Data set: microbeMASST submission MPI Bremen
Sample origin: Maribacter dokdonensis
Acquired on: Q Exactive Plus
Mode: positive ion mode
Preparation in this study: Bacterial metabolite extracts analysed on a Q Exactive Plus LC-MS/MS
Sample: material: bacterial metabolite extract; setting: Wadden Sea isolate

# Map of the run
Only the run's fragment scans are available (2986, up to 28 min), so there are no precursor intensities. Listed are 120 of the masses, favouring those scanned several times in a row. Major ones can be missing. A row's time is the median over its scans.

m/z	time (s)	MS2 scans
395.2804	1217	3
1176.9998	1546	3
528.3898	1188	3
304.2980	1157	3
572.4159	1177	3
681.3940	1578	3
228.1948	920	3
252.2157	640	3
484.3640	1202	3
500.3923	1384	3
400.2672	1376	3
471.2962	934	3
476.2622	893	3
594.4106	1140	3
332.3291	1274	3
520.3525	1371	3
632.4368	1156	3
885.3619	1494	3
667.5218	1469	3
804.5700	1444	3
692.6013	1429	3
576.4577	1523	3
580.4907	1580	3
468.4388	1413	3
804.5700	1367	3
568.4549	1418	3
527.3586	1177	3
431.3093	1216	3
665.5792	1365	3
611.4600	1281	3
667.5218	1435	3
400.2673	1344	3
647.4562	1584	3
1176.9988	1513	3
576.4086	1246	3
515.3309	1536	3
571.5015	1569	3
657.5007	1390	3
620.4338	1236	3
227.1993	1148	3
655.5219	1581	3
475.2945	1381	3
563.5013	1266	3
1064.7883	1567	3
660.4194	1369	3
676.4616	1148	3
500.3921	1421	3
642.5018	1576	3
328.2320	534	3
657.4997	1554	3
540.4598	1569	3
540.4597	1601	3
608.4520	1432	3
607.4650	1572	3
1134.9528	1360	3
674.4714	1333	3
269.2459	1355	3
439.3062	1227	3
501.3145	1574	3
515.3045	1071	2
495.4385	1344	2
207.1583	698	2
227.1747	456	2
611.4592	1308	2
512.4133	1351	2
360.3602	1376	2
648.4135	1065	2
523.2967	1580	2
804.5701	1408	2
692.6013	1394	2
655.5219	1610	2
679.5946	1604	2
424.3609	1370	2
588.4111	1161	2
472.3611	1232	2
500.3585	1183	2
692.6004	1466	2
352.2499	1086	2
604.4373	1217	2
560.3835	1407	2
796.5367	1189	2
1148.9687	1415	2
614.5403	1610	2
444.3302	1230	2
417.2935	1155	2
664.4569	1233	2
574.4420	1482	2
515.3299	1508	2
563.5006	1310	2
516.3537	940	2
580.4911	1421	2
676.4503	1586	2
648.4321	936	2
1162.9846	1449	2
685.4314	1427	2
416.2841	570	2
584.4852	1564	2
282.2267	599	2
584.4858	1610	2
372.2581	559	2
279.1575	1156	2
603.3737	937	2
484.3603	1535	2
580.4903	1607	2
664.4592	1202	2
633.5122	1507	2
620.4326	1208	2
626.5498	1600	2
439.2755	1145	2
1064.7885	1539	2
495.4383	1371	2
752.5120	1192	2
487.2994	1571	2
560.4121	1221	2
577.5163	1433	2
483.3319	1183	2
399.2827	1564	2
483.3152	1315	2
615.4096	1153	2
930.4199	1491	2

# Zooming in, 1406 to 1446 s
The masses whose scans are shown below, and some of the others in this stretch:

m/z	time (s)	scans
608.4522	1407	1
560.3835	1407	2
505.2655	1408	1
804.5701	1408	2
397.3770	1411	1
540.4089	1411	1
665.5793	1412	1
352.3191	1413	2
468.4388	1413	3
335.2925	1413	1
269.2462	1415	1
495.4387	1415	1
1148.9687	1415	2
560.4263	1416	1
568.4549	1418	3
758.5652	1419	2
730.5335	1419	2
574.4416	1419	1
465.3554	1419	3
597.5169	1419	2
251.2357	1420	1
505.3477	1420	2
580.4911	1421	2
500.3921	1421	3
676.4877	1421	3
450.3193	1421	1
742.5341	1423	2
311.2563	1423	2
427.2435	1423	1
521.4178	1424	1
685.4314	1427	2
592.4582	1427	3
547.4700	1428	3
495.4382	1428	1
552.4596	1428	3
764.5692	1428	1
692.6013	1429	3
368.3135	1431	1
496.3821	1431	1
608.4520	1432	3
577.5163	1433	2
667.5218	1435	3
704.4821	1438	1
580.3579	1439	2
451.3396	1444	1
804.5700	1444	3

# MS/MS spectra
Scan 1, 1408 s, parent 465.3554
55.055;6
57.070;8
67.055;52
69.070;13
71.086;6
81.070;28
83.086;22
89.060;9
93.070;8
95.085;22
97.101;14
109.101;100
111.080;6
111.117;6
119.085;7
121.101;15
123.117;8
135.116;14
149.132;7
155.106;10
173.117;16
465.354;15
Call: Best ion formula, uncertain: C28H49O5+. Possibly formed in the source.
Annotated peaks:
55.055 C4H7+
57.070 C4H9+
67.055 C5H7+
69.070 C5H9+
71.086 C5H11+
81.070 C6H9+
83.086 C6H11+
93.070 C7H9+
95.085 C7H11+
97.101 C7H13+
109.101 C8H13+
111.080 C7H11O+
111.117 C8H15+
119.085 C9H11+
121.101 C9H13+
123.117 C9H15+
135.116 C10H15+
149.132 C11H17+
155.106 C9H15O2+
173.117 C9H17O3+
465.354 C28H49O5+ precursor

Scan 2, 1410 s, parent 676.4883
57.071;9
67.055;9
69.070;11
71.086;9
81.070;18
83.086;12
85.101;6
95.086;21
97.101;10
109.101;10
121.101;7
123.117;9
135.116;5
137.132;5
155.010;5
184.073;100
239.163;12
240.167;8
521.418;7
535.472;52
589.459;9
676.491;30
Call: The ion is C36H71NO8P+. Likely class: Glycerophospholipids.
Annotated peaks:
57.071 C4H9+
67.055 C5H7+
69.070 C5H9+
71.086 C5H11+
81.070 C6H9+
83.086 C6H11+
85.101 C6H13+
95.086 C7H11+
97.101 C7H13+
109.101 C8H13+
121.101 C9H13+
123.117 C9H15+
135.116 C10H15+
137.132 C10H17+
155.010 C3H8O5P+
184.073 C5H15NO4P+
239.163 C14H23O3+
521.418 C32H57O5+
535.472 C34H63O4+
589.459 C33H66O6P+ (loss of C3H5NO2)
676.491 C36H71NO8P+ precursor

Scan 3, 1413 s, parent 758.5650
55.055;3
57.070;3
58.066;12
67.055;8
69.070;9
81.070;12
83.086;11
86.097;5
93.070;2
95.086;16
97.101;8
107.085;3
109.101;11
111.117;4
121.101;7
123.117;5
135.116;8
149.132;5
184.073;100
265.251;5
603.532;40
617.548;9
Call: The ion is C42H81NO8P+. Likely class: Glycerophospholipids.
Annotated peaks:
58.066 C3H8N+
67.055 C5H7+
69.070 C5H9+
81.070 C6H9+
83.086 C6H11+
86.097 C5H12N+
95.086 C7H11+
97.101 C7H13+
109.101 C8H13+
121.101 C9H13+
123.117 C9H15+
135.116 C10H15+
149.132 C11H17+
184.073 C5H15NO4P+
603.532 C39H71O4+
617.548 C40H73O4+

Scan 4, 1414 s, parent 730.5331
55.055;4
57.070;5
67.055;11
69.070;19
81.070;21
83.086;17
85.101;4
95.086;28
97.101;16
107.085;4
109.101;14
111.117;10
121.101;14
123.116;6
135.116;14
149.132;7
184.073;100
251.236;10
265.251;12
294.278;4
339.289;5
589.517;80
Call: The ion is C40H77NO8P+. Likely class: Glycerophospholipids.
Annotated peaks:
55.055 C4H7+
57.070 C4H9+
67.055 C5H7+
69.070 C5H9+
81.070 C6H9+
83.086 C6H11+
85.101 C6H13+
95.086 C7H11+
97.101 C7H13+
107.085 C8H11+
109.101 C8H13+
111.117 C8H15+
121.101 C9H13+
123.116 C9H15+
135.116 C10H15+
149.132 C11H17+
184.073 C5H15NO4P+
251.236 C17H31O+
265.251 C18H33O+
294.278 C19H36NO+
339.289 C21H39O3+
589.517 C38H69O4+

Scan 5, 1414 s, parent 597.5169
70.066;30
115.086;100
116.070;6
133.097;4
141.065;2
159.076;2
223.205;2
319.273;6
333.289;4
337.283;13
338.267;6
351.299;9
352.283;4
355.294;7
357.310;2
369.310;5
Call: Likely formula C35H68N2O5 ([M+H]+, ion C35H69N2O5+). Likely class: Carboxylic acids and derivatives.
Annotated peaks:
70.066 C4H8N+
115.086 C5H11N2O+
116.070 C5H10NO2+
133.097 C5H13N2O2+
319.273 C20H35N2O+
337.283 C20H37N2O2+
338.267 C20H36NO3+
351.299 C21H39N2O2+
355.294 C20H39N2O3+
369.310 C21H41N2O3+
Possible structures for C35H68N2O5 [M+H]+ (probability):
CCCCCCCCCCCCC(CC(=O)NC(CCCN)C(=O)O)OC(=O)CCCCCCCCCCCC(C)C (in silico) (0.10)
CC(C)CCCCCCCCCCCC(=O)OC(CCCCCCCCCC(C)C)CC(=O)NC(CCCN)C(=O)O (in silico) (0.05)
CCCCCCCCCCCCCCC(=O)OC(CCCCCCC)CCCCCCC(=O)NC(CCCN)C(=O)O (0.03)
5-amino-2-(9-undecanoyloxynonadecanoylamino)pentanoic acid, CCCCCCCCCCC(=O)OC(CCCCCCCCCC)CCCCCCCC(=O)NC(CCCN)C(=O)O (0.03)
other (0.79)

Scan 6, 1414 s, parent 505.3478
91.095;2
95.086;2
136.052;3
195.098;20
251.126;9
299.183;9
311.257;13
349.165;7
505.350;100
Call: Likely formula C28H50O6 ([M+Na]+, ion C28H50NaO6+). Likely class: Glycerolipids.
Annotated peaks:
95.086 C7H11+
136.052 C8H8O2+•
195.098 C9H16NaO3+
299.183 C14H28NaO5+
311.257 C19H35O3+
505.350 C28H50NaO6+ precursor

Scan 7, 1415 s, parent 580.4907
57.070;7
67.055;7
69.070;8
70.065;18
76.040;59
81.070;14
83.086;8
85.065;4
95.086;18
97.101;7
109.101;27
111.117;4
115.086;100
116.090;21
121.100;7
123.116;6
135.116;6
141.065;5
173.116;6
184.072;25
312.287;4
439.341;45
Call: Best ion formula, uncertain: C35H66NO5+.
Annotated peaks:
57.070 C4H9+
67.055 C5H7+
69.070 C5H9+
70.065 C4H8N+
76.040 C2H6NO2+
81.070 C6H9+
83.086 C6H11+
85.065 C5H9O+
95.086 C7H11+
97.101 C7H13+
109.101 C8H13+
111.117 C8H15+
121.100 C9H13+
123.116 C9H15+
135.116 C10H15+
173.116 C9H17O3+
439.341 C26H47O5+
Possible structures (probability):
CCCCCCCCCCCC1CCC(C2CCC(C(O)CCCCCCCCCCC3=CC(C)OC3=O)O2)O1 as [M+NH4]+ (0.04)
2-[9-[(Z)-tridec-9-enoyl]oxyicosanoylamino]acetic acid, CCCC=CCCCCCCCC(=O)OC(CCCCCCCCCCC)CCCCCCCC(=O)NCC(=O)O as [M+H]+ (0.03)
2-[9-[(Z)-hexadec-9-enoyl]oxyheptadecanoylamino]acetic acid, CCCCCCC=CCCCCCCCC(=O)OC(CCCCCCCC)CCCCCCCC(=O)NCC(=O)O as [M+H]+ (0.03)
other (0.90)

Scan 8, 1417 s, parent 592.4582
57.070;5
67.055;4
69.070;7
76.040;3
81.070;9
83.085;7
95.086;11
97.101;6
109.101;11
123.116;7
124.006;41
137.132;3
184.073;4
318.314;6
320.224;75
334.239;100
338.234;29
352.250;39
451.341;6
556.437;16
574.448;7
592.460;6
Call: Likely formula C32H65NO6S ([M+H]+, ion C32H66NO6S+). Likely class: Fatty Acyls.
Annotated peaks:
57.070 C4H9+
69.070 C5H9+
81.070 C6H9+
83.085 C6H11+
95.086 C7H11+
97.101 C7H13+
109.101 C8H13+
123.116 C9H15+
124.006 C2H6NO3S+
318.314 C22H40N+
320.224 C16H34NO3S+
334.239 C17H36NO3S+
338.234 C16H36NO4S+
352.250 C17H38NO4S+
556.437 C32H62NO4S+ (loss of 2 H2O)
574.448 C32H64NO5S+ (loss of H2O)
592.460 C32H66NO6S+ precursor
Possible structures for C32H65NO6S [M+H]+ (probability):
CC(C)CCCCCCCCCCCC(O)C(CS(=O)(=O)O)NC(=O)C(O)CCCCCCCCCCC(C)C (0.23)
CCCCCCCCCCCCCCC(O)C(CS(=O)(=O)O)NC(=O)C(O)CCCCCCCCCCCCC (0.03)
other (0.74)

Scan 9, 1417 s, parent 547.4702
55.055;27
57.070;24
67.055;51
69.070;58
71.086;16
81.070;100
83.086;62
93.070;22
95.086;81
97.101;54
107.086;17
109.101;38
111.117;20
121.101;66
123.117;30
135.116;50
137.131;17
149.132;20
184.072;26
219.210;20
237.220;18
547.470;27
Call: Likely formula C35H64O5 ([M+H-H2O]+, ion C35H63O4+). Likely class: Glycerolipids.
Annotated peaks:
55.055 C4H7+
57.070 C4H9+
67.055 C5H7+
69.070 C5H9+
71.086 C5H11+
81.070 C6H9+
83.086 C6H11+
93.070 C7H9+
95.086 C7H11+
97.101 C7H13+
107.086 C8H11+
109.101 C8H13+
111.117 C8H15+
121.101 C9H13+
123.117 C9H15+
135.116 C10H15+
137.131 C10H17+
149.132 C11H17+
219.210 C16H27+
237.220 C16H29O+
547.470 C35H63O4+ precursor

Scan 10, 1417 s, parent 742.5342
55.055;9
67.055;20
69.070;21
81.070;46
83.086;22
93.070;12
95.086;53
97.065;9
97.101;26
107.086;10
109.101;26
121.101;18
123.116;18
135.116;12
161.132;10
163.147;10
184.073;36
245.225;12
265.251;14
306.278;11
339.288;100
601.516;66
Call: The ion is C41H77NO8P+. Likely class: Glycerophospholipids.
Annotated peaks:
55.055 C4H7+
67.055 C5H7+
69.070 C5H9+
81.070 C6H9+
83.086 C6H11+
93.070 C7H9+
95.086 C7H11+
97.065 C6H9O+
97.101 C7H13+
107.086 C8H11+
109.101 C8H13+
121.101 C9H13+
123.116 C9H15+
135.116 C10H15+
161.132 C12H17+
163.147 C12H19+
184.073 C5H15NO4P+
245.225 C18H29+
306.278 C20H36NO+
339.288 C21H39O3+
601.516 C39H69O4+

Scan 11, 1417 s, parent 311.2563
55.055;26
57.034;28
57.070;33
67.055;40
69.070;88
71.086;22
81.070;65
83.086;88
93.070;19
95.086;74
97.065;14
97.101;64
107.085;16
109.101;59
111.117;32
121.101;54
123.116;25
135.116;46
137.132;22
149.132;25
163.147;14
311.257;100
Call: The ion is C19H35O3+. Likely class: Glycerolipids.
Annotated peaks:
55.055 C4H7+
57.034 C3H5O+
57.070 C4H9+
67.055 C5H7+
69.070 C5H9+
71.086 C5H11+
81.070 C6H9+
83.086 C6H11+
93.070 C7H9+
95.086 C7H11+
97.065 C6H9O+
97.101 C7H13+
107.085 C8H11+
109.101 C8H13+
111.117 C8H15+
121.101 C9H13+
123.116 C9H15+
135.116 C10H15+
137.132 C10H17+
149.132 C11H17+
163.147 C12H19+
311.257 C19H35O3+ precursor

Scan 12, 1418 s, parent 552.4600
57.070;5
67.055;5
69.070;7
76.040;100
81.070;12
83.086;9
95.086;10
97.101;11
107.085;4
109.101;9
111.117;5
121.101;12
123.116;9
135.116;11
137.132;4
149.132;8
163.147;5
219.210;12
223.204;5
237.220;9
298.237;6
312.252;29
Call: The ion is C33H62NO5+. Likely class: Carboxylic acids and derivatives.
Annotated peaks:
57.070 C4H9+
67.055 C5H7+
69.070 C5H9+
76.040 C2H6NO2+
81.070 C6H9+
83.086 C6H11+
95.086 C7H11+
97.101 C7H13+
107.085 C8H11+
109.101 C8H13+
111.117 C8H15+
121.101 C9H13+
123.116 C9H15+
135.116 C10H15+
137.132 C10H17+
149.132 C11H17+
163.147 C12H19+
219.210 C16H27+
223.204 C15H27O+
237.220 C16H29O+
298.237 C17H32NO3+
312.252 C18H34NO3+

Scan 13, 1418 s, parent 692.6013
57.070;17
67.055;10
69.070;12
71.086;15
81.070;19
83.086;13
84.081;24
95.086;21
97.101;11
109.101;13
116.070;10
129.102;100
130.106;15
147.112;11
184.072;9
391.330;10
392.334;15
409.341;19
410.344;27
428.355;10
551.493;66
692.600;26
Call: By mass alone: 147.112 C6H15N2O2+, 129.102 C6H13N2O+, 116.070 C5H10NO2+, 109.101 C8H13+, 97.101 C7H13+, 95.086 C7H11+, 84.081 C5H10N+, 83.086 C6H11+, 81.070 C6H9+, 71.086 C5H11+, 69.070 C5H9+, 67.055 C5H7+, 57.070 C4H9+. Formula: undetermined. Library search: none.

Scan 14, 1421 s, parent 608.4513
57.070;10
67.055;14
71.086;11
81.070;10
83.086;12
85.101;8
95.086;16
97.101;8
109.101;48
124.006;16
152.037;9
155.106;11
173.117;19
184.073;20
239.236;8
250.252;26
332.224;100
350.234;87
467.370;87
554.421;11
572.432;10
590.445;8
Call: Likely formula C32H65NO7S ([M+H]+, ion C32H66NO7S+).
Annotated peaks:
57.070 C4H9+
67.055 C5H7+
71.086 C5H11+
81.070 C6H9+
83.086 C6H11+
85.101 C6H13+
95.086 C7H11+
97.101 C7H13+
109.101 C8H13+
124.006 C2H6NO3S+
152.037 C4H10NO3S+
155.106 C9H15O2+
173.117 C9H17O3+
239.236 C16H31O+
250.252 C17H32N+
332.224 C17H34NO3S+
350.234 C17H36NO4S+
554.421 C32H60NO4S+ (loss of 3 H2O)
572.432 C32H62NO5S+ (loss of 2 H2O)
590.445 C32H64NO6S+ (loss of H2O)
Possible structures for C32H65NO7S [M+H]+ (probability):
RIF-1, CC(C)CCCCCCCCCCC(O)C(=O)NC(CS(=O)(=O)O)C(O)CC(O)CCCCCCCCCC(C)C (0.21)
other (0.79)

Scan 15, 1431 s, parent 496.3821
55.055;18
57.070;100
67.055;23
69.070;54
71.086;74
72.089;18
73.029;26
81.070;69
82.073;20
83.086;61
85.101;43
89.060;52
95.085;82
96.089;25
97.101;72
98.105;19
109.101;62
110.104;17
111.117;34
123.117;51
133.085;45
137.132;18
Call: Formula candidates: C25H54NO8+, score 0.75. If right, neutral C25H50O8, [M+NH4]+. Under C25H54NO8+: assigned product ions: 137.132 C10H17+, 133.085 C6H13O3+, 123.117 C9H15+, 111.117 C8H15+, 109.101 C8H13+, 97.101 C7H13+, 95.085 C7H11+, 89.060 C4H9O2+, 85.101 C6H13+, 83.086 C6H11+, 81.070 C6H9+, 73.029 C3H5O2+, 71.086 C5H11+, 69.070 C5H9+, 67.055 C5H7+, 57.070 C4H9+, 55.055 C4H7+. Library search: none.

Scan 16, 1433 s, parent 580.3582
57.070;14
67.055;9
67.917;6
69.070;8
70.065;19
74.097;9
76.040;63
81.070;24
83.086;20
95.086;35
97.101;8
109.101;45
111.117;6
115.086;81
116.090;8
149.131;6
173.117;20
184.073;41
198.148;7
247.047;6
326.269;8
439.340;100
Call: Best ion formula, uncertain: C28H55NO9P+. Likely class: Glycerophospholipids.
Annotated peaks:
57.070 C4H9+
67.055 C5H7+
69.070 C5H9+
70.065 C4H8N+
74.097 C4H12N+
76.040 C2H6NO2+
81.070 C6H9+
83.086 C6H11+
95.086 C7H11+
97.101 C7H13+
109.101 C8H13+
111.117 C8H15+
149.131 C11H17+
173.117 C9H17O3+
184.073 C5H15NO4P+
198.148 C11H20NO2+
326.269 C19H36NO3+
439.340 C26H47O5+

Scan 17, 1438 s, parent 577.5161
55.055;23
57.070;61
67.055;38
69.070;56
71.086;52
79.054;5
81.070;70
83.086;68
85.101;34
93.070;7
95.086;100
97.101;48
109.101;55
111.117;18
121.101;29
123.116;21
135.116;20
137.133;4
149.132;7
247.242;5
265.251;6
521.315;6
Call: Best ion formula, uncertain: C37H69O4+.
Annotated peaks:
55.055 C4H7+
57.070 C4H9+
67.055 C5H7+
69.070 C5H9+
71.086 C5H11+
79.054 C6H7+
81.070 C6H9+
83.086 C6H11+
85.101 C6H13+
93.070 C7H9+
95.086 C7H11+
97.101 C7H13+
109.101 C8H13+
111.117 C8H15+
121.101 C9H13+
123.116 C9H15+
135.116 C10H15+
137.133 C10H17+
149.132 C11H17+
247.242 C18H31+
265.251 C18H33O+

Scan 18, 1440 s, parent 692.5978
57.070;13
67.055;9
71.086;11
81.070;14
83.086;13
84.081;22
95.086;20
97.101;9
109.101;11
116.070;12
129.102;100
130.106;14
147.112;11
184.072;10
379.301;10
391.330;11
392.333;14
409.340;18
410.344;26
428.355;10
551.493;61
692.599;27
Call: By mass alone: 147.112 C6H15N2O2+, 129.102 C6H13N2O+, 116.070 C5H10NO2+, 109.101 C8H13+, 97.101 C7H13+, 95.086 C7H11+, 84.081 C5H10N+, 83.086 C6H11+, 81.070 C6H9+, 71.086 C5H11+, 67.055 C5H7+, 57.070 C4H9+. Formula: undetermined. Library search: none.

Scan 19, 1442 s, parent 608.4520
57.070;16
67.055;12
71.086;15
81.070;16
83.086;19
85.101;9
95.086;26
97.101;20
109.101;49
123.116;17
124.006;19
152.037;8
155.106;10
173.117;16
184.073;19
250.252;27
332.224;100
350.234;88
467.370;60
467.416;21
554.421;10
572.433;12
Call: Likely formula C32H65NO7S ([M+H]+, ion C32H66NO7S+).
Annotated peaks:
57.070 C4H9+
67.055 C5H7+
71.086 C5H11+
81.070 C6H9+
83.086 C6H11+
85.101 C6H13+
95.086 C7H11+
97.101 C7H13+
109.101 C8H13+
123.116 C9H15+
124.006 C2H6NO3S+
152.037 C4H10NO3S+
155.106 C9H15O2+
173.117 C9H17O3+
250.252 C17H32N+
332.224 C17H34NO3S+
350.234 C17H36NO4S+
554.421 C32H60NO4S+ (loss of 3 H2O)
572.433 C32H62NO5S+ (loss of 2 H2O)
Possible structures for C32H65NO7S [M+H]+ (probability):
RIF-1, CC(C)CCCCCCCCCCC(O)C(=O)NC(CS(=O)(=O)O)C(O)CC(O)CCCCCCCCCC(C)C (0.21)
other (0.79)

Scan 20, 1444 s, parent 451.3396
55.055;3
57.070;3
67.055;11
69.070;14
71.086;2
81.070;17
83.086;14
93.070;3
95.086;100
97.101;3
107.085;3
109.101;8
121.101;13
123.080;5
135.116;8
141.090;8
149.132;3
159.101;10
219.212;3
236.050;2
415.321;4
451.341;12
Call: The ion is C27H47O5+.
Annotated peaks:
67.055 C5H7+
69.070 C5H9+
81.070 C6H9+
83.086 C6H11+
95.086 C7H11+
109.101 C8H13+
121.101 C9H13+
123.080 C8H11O+
135.116 C10H15+
141.090 C8H13O2+
159.101 C8H15O3+
415.321 C27H43O3+ (loss of 2 H2O)
451.341 C27H47O5+ precursor

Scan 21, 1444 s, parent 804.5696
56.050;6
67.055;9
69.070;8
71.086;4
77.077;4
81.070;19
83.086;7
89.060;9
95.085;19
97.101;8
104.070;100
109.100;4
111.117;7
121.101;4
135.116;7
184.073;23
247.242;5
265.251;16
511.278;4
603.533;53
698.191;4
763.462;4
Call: Likely formula C43H82NO10P ([M+H]+, ion C43H83NO10P+). Likely class: Glycerophospholipids.
Annotated peaks:
56.050 C3H6N+
67.055 C5H7+
69.070 C5H9+
71.086 C5H11+
81.070 C6H9+
83.086 C6H11+
95.085 C7H11+
97.101 C7H13+
104.070 C4H10NO2+
109.100 C8H13+
111.117 C8H15+
184.073 C5H15NO4P+
247.242 C18H31+
603.533 C39H71O4+

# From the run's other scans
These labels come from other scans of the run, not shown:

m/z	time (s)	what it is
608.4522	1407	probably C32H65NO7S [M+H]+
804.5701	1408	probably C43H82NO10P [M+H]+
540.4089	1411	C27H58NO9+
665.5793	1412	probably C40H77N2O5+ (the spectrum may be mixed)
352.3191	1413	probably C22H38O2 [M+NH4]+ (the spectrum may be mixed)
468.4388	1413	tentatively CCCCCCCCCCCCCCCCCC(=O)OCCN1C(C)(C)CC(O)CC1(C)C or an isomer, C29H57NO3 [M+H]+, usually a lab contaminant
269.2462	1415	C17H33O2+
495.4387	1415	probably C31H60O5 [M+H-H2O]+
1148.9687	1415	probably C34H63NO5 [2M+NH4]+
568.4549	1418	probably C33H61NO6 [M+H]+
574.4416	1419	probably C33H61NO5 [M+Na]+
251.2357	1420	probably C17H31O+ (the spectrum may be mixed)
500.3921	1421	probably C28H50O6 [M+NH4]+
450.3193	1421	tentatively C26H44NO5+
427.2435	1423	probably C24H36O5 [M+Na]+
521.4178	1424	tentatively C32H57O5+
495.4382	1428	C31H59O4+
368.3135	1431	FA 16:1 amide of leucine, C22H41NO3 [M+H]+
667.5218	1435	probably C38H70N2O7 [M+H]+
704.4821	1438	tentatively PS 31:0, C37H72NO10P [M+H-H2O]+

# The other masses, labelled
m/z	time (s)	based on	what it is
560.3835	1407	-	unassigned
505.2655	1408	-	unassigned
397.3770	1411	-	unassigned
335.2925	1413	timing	probably [M+H]+ of the molecule that gives 352.3191 (C22H38O2)
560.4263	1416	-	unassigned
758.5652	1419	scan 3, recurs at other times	C42H81NO8P+ (perhaps background, or a peak's tail)
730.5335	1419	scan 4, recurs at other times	C40H77NO8P+ (perhaps background, or a peak's tail)
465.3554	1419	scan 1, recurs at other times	tentatively C28H49O5+ (perhaps background, or a peak's tail)
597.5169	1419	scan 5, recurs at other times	probably C35H68N2O5 [M+H]+ (perhaps background, or a peak's tail)
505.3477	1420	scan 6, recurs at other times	probably C28H50O6 [M+Na]+ (perhaps background, or a peak's tail)
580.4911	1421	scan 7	tentatively C35H66NO5+
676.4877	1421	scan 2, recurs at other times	C36H71NO8P+ (perhaps background, or a peak's tail)
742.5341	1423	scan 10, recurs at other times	C41H77NO8P+ (perhaps background, or a peak's tail)
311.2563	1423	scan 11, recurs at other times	C19H35O3+ (perhaps background, or a peak's tail)
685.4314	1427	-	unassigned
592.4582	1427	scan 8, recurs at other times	probably C32H65NO6S [M+H]+ (perhaps background, or a peak's tail)
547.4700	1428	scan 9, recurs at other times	probably C35H64O5 [M+H-H2O]+ (perhaps background, or a peak's tail)
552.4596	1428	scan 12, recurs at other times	C33H62NO5+ (perhaps background, or a peak's tail)
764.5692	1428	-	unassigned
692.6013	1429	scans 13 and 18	unassigned
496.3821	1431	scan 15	unassigned
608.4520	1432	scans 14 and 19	probably C32H65NO7S [M+H]+
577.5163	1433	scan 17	tentatively C37H69O4+
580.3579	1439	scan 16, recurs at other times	tentatively C28H55NO9P+ (perhaps background, or a peak's tail)
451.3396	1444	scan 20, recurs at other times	C27H47O5+ (perhaps background, or a peak's tail)
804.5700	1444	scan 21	probably C43H82NO10P [M+H]+

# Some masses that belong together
- At 1413 s, 2 masses probably come from one molecule, C22H38O2: 352.3191 [M+NH4]+ and 335.2925 [M+H]+.